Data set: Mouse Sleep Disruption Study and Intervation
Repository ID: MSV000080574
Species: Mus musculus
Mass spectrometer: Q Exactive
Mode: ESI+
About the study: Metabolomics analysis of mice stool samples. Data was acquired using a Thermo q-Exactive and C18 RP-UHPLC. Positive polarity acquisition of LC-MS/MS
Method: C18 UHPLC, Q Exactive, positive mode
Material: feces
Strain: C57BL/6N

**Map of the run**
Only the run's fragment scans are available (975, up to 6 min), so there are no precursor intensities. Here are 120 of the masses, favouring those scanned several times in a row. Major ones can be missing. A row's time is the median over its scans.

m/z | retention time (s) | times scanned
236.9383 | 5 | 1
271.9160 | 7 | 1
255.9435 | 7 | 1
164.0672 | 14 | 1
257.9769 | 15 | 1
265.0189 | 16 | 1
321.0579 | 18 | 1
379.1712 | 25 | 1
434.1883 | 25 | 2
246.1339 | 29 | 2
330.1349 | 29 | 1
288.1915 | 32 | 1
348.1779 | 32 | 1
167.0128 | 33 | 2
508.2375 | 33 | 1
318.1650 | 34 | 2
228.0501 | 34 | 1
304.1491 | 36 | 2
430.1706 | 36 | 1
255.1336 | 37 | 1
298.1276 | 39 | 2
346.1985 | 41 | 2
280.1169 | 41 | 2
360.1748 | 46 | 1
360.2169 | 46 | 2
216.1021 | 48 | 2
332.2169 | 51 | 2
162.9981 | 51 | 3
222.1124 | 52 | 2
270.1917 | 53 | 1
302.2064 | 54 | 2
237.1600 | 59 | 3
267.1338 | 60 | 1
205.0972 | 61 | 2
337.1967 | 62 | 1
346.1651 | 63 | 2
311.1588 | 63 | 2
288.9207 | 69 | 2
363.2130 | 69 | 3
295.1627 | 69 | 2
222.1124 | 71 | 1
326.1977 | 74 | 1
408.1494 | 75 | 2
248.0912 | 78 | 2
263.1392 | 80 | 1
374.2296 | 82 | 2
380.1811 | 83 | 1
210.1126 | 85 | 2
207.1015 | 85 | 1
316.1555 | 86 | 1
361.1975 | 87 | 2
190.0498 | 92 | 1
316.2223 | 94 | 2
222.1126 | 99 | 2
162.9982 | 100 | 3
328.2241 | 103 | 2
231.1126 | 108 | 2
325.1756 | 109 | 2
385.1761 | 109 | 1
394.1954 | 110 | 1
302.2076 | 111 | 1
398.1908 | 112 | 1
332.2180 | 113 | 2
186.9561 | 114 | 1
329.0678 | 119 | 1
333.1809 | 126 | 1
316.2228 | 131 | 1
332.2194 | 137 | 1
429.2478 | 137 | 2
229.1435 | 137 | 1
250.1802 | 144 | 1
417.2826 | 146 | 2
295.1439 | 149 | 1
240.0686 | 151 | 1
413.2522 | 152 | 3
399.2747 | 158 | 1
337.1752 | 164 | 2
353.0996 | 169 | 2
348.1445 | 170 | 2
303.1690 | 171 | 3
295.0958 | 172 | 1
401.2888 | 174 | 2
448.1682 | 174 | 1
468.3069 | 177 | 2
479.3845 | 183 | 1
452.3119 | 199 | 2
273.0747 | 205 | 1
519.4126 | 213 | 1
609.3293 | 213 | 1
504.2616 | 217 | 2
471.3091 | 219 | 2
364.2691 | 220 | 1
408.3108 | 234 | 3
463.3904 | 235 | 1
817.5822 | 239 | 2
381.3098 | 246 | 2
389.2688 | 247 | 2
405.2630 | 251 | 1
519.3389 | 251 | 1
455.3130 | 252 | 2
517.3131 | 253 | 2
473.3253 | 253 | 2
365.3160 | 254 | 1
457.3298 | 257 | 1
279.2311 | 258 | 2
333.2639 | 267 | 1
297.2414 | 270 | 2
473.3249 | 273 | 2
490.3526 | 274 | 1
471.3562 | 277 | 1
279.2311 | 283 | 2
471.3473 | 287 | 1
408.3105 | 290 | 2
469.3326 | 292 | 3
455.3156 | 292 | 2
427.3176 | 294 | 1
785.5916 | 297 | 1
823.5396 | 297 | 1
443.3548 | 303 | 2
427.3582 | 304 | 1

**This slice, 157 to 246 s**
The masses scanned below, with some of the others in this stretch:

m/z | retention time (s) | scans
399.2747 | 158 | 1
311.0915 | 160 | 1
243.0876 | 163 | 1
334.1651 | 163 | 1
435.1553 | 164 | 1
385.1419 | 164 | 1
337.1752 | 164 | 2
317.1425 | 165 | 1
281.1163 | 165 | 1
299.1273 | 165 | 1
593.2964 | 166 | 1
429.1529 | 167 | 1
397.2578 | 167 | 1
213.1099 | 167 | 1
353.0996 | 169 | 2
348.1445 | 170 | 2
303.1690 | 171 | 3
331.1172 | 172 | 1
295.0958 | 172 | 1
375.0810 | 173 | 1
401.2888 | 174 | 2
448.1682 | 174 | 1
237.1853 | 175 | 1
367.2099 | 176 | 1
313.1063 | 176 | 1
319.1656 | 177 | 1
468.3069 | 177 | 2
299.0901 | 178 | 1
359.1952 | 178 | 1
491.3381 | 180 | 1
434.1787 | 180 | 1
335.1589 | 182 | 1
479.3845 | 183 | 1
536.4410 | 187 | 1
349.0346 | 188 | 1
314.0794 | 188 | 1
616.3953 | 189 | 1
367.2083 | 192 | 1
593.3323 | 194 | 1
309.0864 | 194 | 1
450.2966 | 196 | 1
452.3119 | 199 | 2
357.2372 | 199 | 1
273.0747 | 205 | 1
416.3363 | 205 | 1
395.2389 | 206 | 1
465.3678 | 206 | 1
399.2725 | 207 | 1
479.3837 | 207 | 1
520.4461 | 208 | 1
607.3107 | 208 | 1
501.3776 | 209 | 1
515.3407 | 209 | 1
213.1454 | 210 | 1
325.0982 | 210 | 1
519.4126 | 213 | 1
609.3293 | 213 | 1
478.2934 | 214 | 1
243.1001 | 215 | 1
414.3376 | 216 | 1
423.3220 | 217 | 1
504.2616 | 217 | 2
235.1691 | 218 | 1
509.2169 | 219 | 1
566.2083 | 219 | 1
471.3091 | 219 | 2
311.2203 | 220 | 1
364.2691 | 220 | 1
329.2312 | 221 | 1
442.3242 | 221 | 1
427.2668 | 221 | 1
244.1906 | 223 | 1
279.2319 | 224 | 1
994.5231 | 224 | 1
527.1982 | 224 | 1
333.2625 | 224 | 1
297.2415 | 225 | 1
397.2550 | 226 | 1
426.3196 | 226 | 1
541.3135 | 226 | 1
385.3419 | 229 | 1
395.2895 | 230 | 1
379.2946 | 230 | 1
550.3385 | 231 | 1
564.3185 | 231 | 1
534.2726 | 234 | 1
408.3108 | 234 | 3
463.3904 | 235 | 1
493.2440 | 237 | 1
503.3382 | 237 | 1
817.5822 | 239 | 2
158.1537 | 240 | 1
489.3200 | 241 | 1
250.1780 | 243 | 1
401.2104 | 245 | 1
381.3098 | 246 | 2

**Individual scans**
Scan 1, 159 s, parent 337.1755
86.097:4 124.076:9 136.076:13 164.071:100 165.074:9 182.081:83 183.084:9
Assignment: C17H25N2O5+; most likely C17H24N2O5 as [M+H]+. No structure assigned. A better scan would help confirm this. (p = 0.80)

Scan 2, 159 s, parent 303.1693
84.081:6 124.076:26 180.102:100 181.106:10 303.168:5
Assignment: Assigned ions: 180.102 C10H14NO2+, 124.076 C7H10NO+. Best ion formula, uncertain: C17H23N2O3+. (p = 0.53)

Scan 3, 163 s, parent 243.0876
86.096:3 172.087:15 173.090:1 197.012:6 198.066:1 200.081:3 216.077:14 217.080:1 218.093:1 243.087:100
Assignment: Losses from the precursor: HCN to 216.077, HNCO to 200.081. Tentatively lumichrome, Cc1cc2nc3[nH]c(=O)[nH]c(=O)c3nc2cc1C (C12H10N4O2, [M+H]+). A better scan would help confirm this. (p = 0.52).
Candidates for C12H10N4O2 [M+H]+, with the chance of each: lumichrome, Cc1cc2nc3[nH]c(=O)[nH]c(=O)c3nc2cc1C, p=52% | 7,9-dimethyl-1H-benzo[g]pteridine-2,4-dione, Cc1cc(C)c2nc3[nH]c(=O)[nH]c(=O)c3nc2c1, p=4% | 9,10-dimethylbenzo[g]pteridine-2,4-dione, Cc1cccc2nc3c(=O)[nH]c(=O)nc-3n(C)c12, p=3% | other, p=41%

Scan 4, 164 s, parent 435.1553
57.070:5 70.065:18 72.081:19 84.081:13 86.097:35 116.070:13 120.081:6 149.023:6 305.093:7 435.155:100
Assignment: Best ion formula, uncertain: C19H28N2NaO6S+. This ion alone may not settle the call. (p = 0.72)

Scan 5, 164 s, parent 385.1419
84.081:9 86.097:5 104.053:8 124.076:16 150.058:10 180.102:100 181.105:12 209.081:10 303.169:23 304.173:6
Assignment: Fragments with one fitting formula: 84.081 C5H10N+. Candidate ion formulas, none certain: C17H25N2O6S+, score 0.18. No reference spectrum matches.

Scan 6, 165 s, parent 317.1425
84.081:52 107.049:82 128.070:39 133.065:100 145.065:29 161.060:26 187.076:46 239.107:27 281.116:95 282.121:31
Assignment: Probably not a sample metabolite as such: calcium adduct ion, CaC14H28NO2Cl+. (p = 0.53)

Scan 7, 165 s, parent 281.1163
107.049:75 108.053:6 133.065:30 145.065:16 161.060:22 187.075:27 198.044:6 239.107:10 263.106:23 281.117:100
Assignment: Losses from the precursor: H2O to 263.106, C2H2O to 239.107. The ion is C18H17O3+. (p = 1.00).
Candidates, with the chance of each: Enterolactone, O=C1OCC(Cc2cccc(O)c2)C1Cc1cccc(O)c1 as [M+H-H2O]+, p=24% | O=CC(=Cc1ccc(O)cc1)CC=Cc1ccc(O)cc1 as [M+H]+, p=9% | other, p=67%

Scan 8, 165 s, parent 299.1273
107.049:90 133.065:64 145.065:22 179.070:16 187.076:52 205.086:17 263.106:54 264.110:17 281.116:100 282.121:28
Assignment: Fragment formulas: 281.116 C18H17O3+, 107.049 C7H7O+. Tentative: Enterolactone (C18H18O4, [M+H]+), O=C1OCC(Cc2cccc(O)c2)C1Cc1cccc(O)c1, or a close isomer.

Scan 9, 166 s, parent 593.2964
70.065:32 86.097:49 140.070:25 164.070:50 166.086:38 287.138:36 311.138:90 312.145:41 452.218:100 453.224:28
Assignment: C32H41N4O7+; most likely C32H40N4O7 as [M+H]+. No structure assigned. (p = 0.85) Likely class: Tetrapyrroles and derivatives.

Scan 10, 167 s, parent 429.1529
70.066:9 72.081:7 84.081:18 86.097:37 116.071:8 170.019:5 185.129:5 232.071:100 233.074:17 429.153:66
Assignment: Fragments with one fitting formula: 116.071 C5H10NO2+, 86.097 C5H12N+, 84.081 C5H10N+, 72.081 C4H10N+, 70.066 C4H8N+. Commonly read as 86.097 (leucine or isoleucine immonium), 84.081 (lysine or pipecolate immonium), though other structures fit. Formula: undetermined. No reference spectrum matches.

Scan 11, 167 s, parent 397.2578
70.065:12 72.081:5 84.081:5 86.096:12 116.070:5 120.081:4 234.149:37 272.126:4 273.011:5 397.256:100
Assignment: Fragments with one fitting formula: 116.070 C5H10NO2+, 86.096 C5H12N+, 84.081 C5H10N+, 72.081 C4H10N+, 70.065 C4H8N+. Commonly read as 86.096 (leucine or isoleucine immonium), 70.065 (proline immonium), though other structures fit. Formula: undetermined. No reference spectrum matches.

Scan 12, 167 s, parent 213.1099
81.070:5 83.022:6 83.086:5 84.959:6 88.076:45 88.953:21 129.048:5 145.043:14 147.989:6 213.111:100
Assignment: Best ion formula, uncertain: C9H18NaO4+. A better scan would help confirm this.

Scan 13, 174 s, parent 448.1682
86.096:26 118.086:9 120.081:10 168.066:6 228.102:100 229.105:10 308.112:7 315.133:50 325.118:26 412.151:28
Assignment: Fragments with one fitting formula: 168.066 C8H10NO3+, 120.081 C8H10N+, 118.086 C5H12NO2+, 86.096 C5H12N+. Commonly read as 86.096 (leucine or isoleucine immonium), though other structures fit. Formula: undetermined. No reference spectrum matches.

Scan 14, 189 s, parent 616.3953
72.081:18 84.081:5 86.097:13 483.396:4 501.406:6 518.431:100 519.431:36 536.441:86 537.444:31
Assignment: Losses from the precursor: SO3 to 536.441. C31H58N3O7S+; most likely C31H57N3O7S as [M+H]+. No structure assigned. (p = 0.86). Likely class: Steroids and steroid derivatives.
Candidates for C31H57N3O7S [M+H]+, with the chance of each: CC(CCC(=O)NCCCCNCCCN)C1CCC2C3C(O)CC4CC(OS(=O)(=O)O)CCC4(C)C3CC(O)C12C (in silico), p=7% | CC(CCC(=O)NCCCNCCCCN)C1CCC2C3C(O)CC4CC(OS(=O)(=O)O)CCC4(C)C3CC(O)C12C (in silico), p=7% | other, p=86%

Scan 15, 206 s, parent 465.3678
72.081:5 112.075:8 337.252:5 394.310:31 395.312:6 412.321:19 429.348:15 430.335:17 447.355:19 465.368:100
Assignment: Losses from the precursor: 2 H2O to 429.348. Assigned ions: 429.348 C27H45N2O2+, 412.321 C27H42NO2+, 394.310 C27H40NO+, 337.252 C24H33O+, 112.075 C6H10NO+, 72.081 C4H10N+. [M+H]+ of C27H48N2O4; probably 1,3-diaminopropane-CA, CC(CCC(=O)NCCCN)C1CCC2C3C(O)CC4CC(O)CCC4(C)C3CC(O)C12C or a near isomer. (p = 0.89). Likely class: Steroids and steroid derivatives.
Candidates for C27H48N2O4 [M+H]+, with the chance of each: 1,3-diaminopropane-CA, CC(CCC(=O)NCCCN)C1CCC2C3C(O)CC4CC(O)CCC4(C)C3CC(O)C12C, p=34% | CC(CCC(=O)NCCCN)C1CCC2C3C(O)C(O)C4CC(O)CCC4(C)C3CCC12C (in silico), p=3% | other, p=63%

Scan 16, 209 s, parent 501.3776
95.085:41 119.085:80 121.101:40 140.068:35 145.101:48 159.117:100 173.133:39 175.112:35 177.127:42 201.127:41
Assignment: Fragments with one fitting formula: 159.117 C12H15+, 145.101 C11H13+, 121.101 C9H13+, 119.085 C9H11+, 95.085 C7H11+. Formula: undetermined. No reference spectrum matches.

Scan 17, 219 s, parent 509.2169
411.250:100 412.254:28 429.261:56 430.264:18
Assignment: C24H38NaO8S+; most likely C24H38O8S as [M+Na]+. No structure assigned. (p = 0.99). Likely class: Steroids and steroid derivatives.
Candidates for C24H38O8S [M+Na]+, with the chance of each: CC(CCC(=O)O)C1CCC2C3C(O)CC4CC(OS(=O)(=O)O)CCC4(C)C3CC(=O)C12C (in silico), p=13% | CC(CCC(=O)O)C1CCC2C3C(OS(=O)(=O)O)CC4CC(=O)CCC4(C)C3CC(O)C12C, p=13% | CC(CCC(=O)O)C1CCC2C3C(=O)CC4CC(O)CCC4(C)C3CC(OS(=O)(=O)O)C12C (in silico), p=3% | other, p=71%

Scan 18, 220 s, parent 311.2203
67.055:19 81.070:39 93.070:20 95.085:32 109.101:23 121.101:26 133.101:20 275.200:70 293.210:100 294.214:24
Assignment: The ion is C18H31O4+. (p = 1.00) Likely class: Fatty Acyls.

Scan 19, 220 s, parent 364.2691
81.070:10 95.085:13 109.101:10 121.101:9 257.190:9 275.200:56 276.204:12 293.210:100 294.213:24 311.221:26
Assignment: C18H38NO6+; most likely C18H34O6 as [M+NH4]+. No structure assigned. (p = 0.97).
Candidates for C18H34O6 [M+NH4]+, with the chance of each: Phloionic acid, O=C(O)CCCCCCCC(O)C(O)CCCCCCCC(=O)O, p=46% | other, p=54%

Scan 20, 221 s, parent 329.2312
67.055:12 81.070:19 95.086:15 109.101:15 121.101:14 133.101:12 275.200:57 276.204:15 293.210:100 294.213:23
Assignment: Appears at about the same time as scan 19, and the two masses fit one molecule, C18H34O6, as [M+NH4]+ there and [M+H-H2O]+ here. That would make the ion C18H33O5+.

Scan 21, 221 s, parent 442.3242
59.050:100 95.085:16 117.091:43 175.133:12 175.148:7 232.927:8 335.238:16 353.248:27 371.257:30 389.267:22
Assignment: Fragments with one fitting formula: 95.085 C7H11+, 59.050 C3H7O+. Formula: undetermined. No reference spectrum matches.

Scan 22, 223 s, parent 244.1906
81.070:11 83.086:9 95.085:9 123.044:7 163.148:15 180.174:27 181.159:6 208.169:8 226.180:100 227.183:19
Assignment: C13H26NO3+; most likely C13H25NO3 as [M+H]+. No structure assigned. (p = 0.97). Likely class: Fatty Acyls.
Candidates for C13H25NO3 [M+H]+, with the chance of each: 13-amino-13-oxotridecanoic acid, NC(=O)CCCCCCCCCCCC(=O)O (in silico), p=21% | other, p=79%

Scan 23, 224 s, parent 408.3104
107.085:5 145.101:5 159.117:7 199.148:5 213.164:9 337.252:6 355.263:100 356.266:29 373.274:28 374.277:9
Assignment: Losses from the precursor: H2O + NH3 to 373.274. Fragment formulas: 373.274 C24H37O3+, 355.263 C24H35O2+. Tentatively 7alpha-hydroxy-3-oxo-5beta-cholan-24-oate, CC(CCC(=O)O)C1CCC2C3C(O)CC4CC(=O)CCC4(C)C3CCC12C or a related isomer (C24H38O4, [M+NH4]+). (p = 0.69)

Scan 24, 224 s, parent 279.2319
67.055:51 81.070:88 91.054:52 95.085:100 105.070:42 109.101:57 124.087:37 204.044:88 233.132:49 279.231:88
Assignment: The ion is C18H31O2+. (p = 1.00)

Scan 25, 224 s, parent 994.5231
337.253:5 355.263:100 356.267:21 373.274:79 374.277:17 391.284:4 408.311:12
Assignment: Best ion formula, uncertain: C48H84NO16S2+. This ion alone may not settle the call. (p = 0.89)

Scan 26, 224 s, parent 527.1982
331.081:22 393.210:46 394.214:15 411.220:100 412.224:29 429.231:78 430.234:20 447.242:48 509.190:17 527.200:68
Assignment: Losses from the precursor: H2O to 509.190, SO3 to 447.242. Candidate ion formulas, none certain: C23H35N4O6S2+, score 0.09. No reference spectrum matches.

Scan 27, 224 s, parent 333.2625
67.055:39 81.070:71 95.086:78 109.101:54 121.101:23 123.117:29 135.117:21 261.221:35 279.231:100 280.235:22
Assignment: Fragments: 279.231 C18H31O2+, 109.101 C8H13+, 95.086 C7H11+, 81.070 C6H9+. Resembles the [M+H]+ spectrum of 13,14-dihydro Prostaglandin F1-alpha (CCCCCC(O)CCC1C(O)CC(O)C1CCCCCCC(=O)O, m/z 359.2792); the precursor differs by -C2H2. That gives C18H36O5 ([M+H]+). Reads as C2H2 fewer. The link is tentative.

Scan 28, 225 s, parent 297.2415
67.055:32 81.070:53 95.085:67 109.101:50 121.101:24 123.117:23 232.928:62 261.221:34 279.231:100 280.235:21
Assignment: Comes out with scan 27, and together they fit one molecule, C18H36O5, as [M+H]+ there and [M+H-2H2O]+ here. So this ion is probably C18H33O3+.

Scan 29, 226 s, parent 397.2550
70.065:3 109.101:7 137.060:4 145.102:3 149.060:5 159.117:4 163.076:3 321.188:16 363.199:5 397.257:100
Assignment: Fragments with one fitting formula: 159.117 C12H15+, 145.102 C11H13+, 109.101 C8H13+, 70.065 C4H8N+. Commonly read as 70.065 (proline immonium), though other structures fit. Formula: undetermined. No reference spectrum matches.

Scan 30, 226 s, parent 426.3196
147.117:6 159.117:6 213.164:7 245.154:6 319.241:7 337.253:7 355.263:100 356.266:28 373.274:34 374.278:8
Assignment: Peaks explained: 373.274 C24H37O3+, 355.263 C24H35O2+, 337.253 C24H33O+. Neutral formula C24H40O5 ([M+NH4]+); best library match cholic acid, SMILES CC(CCC(=O)O)C1CCC2C3C(O)CC4CC(O)CCC4(C)C3CC(O)C12C.

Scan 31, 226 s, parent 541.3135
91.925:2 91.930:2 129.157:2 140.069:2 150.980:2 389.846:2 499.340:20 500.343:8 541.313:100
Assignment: Best ion formula, uncertain: C30H46NaO7+. This ion alone may not settle the call.

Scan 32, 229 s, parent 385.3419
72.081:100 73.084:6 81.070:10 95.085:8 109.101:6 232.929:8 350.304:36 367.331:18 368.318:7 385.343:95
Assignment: C22H45N2O3+; most likely C22H44N2O3 as [M+H]+. No structure assigned. (p = 0.92)

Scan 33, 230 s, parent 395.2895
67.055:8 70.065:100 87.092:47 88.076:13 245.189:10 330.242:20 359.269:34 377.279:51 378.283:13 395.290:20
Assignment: Assigned product ions: 377.279 C22H37N2O3+, 70.065 C4H8N+. C22H39N2O4+; most likely C22H38N2O4 as [M+H]+. No structure assigned. (p = 0.84)

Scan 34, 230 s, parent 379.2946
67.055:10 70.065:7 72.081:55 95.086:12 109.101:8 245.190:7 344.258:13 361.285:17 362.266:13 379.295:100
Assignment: C22H39N2O3+; most likely C22H38N2O3 as [M+H]+. No structure assigned. (p = 0.84)

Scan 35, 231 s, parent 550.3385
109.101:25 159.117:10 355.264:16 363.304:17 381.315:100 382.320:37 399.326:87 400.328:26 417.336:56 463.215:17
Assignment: C27H52NO8S+; most likely C27H48O8S as [M+NH4]+. No structure assigned.

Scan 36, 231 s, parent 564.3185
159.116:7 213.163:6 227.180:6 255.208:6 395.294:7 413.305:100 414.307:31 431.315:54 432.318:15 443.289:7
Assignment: C27H50NO9S+; most likely C27H46O9S as [M+NH4]+. No structure assigned.

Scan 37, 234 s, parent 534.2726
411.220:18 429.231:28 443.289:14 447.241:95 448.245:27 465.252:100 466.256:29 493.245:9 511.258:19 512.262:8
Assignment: Candidate ion formulas, none certain: C25H44NO9S+, score 0.30. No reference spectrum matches.

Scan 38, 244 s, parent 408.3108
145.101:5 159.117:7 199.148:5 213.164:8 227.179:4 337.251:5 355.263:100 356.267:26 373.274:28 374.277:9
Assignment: Losses from the precursor: H2O + NH3 to 373.274. Tentatively 7alpha-hydroxy-3-oxo-5beta-cholan-24-oate, CC(CCC(=O)O)C1CCC2C3C(O)CC4CC(=O)CCC4(C)C3CCC12C or a related isomer (C24H38O4, [M+NH4]+). (p = 0.69) Likely class: Steroids and steroid derivatives.

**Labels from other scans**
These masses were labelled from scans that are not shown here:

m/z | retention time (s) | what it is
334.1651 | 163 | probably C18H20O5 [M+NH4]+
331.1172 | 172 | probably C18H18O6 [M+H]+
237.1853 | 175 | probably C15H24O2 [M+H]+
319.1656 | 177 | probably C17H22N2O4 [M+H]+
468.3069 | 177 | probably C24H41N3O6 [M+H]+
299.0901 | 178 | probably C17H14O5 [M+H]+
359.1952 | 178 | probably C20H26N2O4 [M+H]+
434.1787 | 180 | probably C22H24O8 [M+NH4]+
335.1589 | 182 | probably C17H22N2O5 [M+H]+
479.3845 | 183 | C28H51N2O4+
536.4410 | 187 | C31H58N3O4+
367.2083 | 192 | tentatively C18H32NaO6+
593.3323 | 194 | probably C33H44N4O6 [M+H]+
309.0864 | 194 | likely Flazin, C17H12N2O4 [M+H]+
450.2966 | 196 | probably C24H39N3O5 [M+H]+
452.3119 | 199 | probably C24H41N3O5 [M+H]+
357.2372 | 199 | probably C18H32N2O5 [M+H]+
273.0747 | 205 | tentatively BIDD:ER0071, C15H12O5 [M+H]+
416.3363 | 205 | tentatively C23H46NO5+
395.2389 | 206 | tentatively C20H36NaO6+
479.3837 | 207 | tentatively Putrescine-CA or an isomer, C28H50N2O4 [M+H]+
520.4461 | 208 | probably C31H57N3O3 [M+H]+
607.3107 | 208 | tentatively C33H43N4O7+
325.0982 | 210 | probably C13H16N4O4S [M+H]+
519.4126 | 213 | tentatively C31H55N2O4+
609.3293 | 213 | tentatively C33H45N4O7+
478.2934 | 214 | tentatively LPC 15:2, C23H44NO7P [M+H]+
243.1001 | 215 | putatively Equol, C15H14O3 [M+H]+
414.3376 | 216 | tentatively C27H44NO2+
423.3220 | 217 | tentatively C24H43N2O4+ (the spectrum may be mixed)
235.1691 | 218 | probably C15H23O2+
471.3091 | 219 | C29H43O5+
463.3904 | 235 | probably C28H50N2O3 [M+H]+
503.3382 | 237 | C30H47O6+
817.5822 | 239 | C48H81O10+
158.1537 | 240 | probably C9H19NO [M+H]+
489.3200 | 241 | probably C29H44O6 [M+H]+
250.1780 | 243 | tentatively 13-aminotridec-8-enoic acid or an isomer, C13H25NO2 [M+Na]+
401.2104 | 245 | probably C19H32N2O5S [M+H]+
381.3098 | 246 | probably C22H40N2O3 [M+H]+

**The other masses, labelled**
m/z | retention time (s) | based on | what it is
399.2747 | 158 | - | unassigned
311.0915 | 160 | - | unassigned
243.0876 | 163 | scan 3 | tentatively lumichrome, C12H10N4O2 [M+H]+
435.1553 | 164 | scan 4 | tentatively C19H28N2NaO6S+
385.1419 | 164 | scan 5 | unassigned
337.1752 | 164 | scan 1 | probably C17H24N2O5 [M+H]+
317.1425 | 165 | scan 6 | probably a calcium adduct ion
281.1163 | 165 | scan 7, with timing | probably [M+H-H2O]+ of the molecule that gives 299.1273 (tentatively Enterolactone or an isomer)
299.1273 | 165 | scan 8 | tentatively Enterolactone or an isomer, C18H18O4 [M+H]+
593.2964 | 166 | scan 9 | probably C32H40N4O7 [M+H]+
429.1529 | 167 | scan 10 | unassigned
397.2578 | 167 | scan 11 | unassigned
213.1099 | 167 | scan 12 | tentatively C9H18NaO4+
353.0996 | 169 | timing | probably [M+Na]+ of the molecule that gives 331.1172 (C18H18O6)
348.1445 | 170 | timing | probably [M+NH4]+ of the molecule that gives 331.1172 (C18H18O6)
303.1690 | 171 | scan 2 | tentatively C17H23N2O3+
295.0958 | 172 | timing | probably [M+H-2H2O]+ of the molecule that gives 331.1172 (C18H18O6)
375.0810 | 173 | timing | probably [M+2Na-H]+ of the molecule that gives 331.1172 (C18H18O6)
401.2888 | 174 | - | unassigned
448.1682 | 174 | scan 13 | unassigned
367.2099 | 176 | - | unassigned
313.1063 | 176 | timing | probably [M+H-H2O]+ of the molecule that gives 331.1172 (C18H18O6)
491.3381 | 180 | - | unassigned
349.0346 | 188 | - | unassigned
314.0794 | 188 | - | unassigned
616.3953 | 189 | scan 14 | probably C31H57N3O7S [M+H]+
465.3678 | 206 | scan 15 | likely 1,3-diaminopropane-CA or an isomer, C27H48N2O4 [M+H]+
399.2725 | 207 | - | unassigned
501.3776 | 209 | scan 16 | unassigned
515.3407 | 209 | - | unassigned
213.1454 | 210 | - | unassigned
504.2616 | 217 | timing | probably [M+NH4]+ of the molecule that gives 509.2169 (C24H38O8S)
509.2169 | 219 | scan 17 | probably C24H38O8S [M+Na]+
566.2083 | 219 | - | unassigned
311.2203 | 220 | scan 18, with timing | probably [M+H-2H2O]+ of the molecule that gives 364.2691 (C18H34O6)
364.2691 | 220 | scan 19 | probably C18H34O6 [M+NH4]+
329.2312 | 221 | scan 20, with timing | probably [M+H-H2O]+ of the molecule that gives 364.2691 (C18H34O6)
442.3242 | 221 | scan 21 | unassigned
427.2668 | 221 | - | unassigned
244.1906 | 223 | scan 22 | probably C13H25NO3 [M+H]+
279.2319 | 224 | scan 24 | C18H31O2+
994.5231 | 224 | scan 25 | tentatively C48H84NO16S2+
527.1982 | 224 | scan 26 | unassigned
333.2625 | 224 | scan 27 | probably C18H36O5 [M+H]+
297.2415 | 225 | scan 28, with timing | probably [M+H-2H2O]+ of the molecule that gives 333.2625 (C18H36O5)
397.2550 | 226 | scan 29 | unassigned
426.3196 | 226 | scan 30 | putatively cholic acid, C24H40O5 [M+NH4]+
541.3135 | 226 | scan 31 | tentatively C30H46NaO7+
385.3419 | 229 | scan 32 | probably C22H44N2O3 [M+H]+
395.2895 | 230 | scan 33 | probably C22H38N2O4 [M+H]+
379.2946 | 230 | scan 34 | probably C22H38N2O3 [M+H]+
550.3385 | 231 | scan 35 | probably C27H48O8S [M+NH4]+
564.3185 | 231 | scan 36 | probably C27H46O9S [M+NH4]+
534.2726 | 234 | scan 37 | unassigned
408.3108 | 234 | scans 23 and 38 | tentatively 7alpha-hydroxy-3-oxo-5beta-cholan-24-oate or an isomer, C24H38O4 [M+NH4]+
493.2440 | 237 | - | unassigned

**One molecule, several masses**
- At 165 s, 2 masses probably come from one molecule, tentatively Enterolactone or an isomer (C18H18O4): 299.1273 [M+H]+ and 281.1163 [M+H-H2O]+.
- At 172 s, 6 masses probably come from one molecule, C18H18O6: 331.1172 [M+H]+, 353.0996 [M+Na]+, 348.1445 [M+NH4]+, 313.1063 [M+H-H2O]+, 295.0958 [M+H-2H2O]+ and 375.0810 [M+2Na-H]+.
- At 219 s, 2 masses probably come from one molecule, C24H38O8S: 509.2169 [M+Na]+ and 504.2616 [M+NH4]+.
- At 220 s, 3 masses probably come from one molecule, C18H34O6: 364.2691 [M+NH4]+, 329.2312 [M+H-H2O]+ and 311.2203 [M+H-2H2O]+.
- At 224 s, 2 masses probably come from one molecule, C18H36O5: 333.2625 [M+H]+ and 297.2415 [M+H-2H2O]+.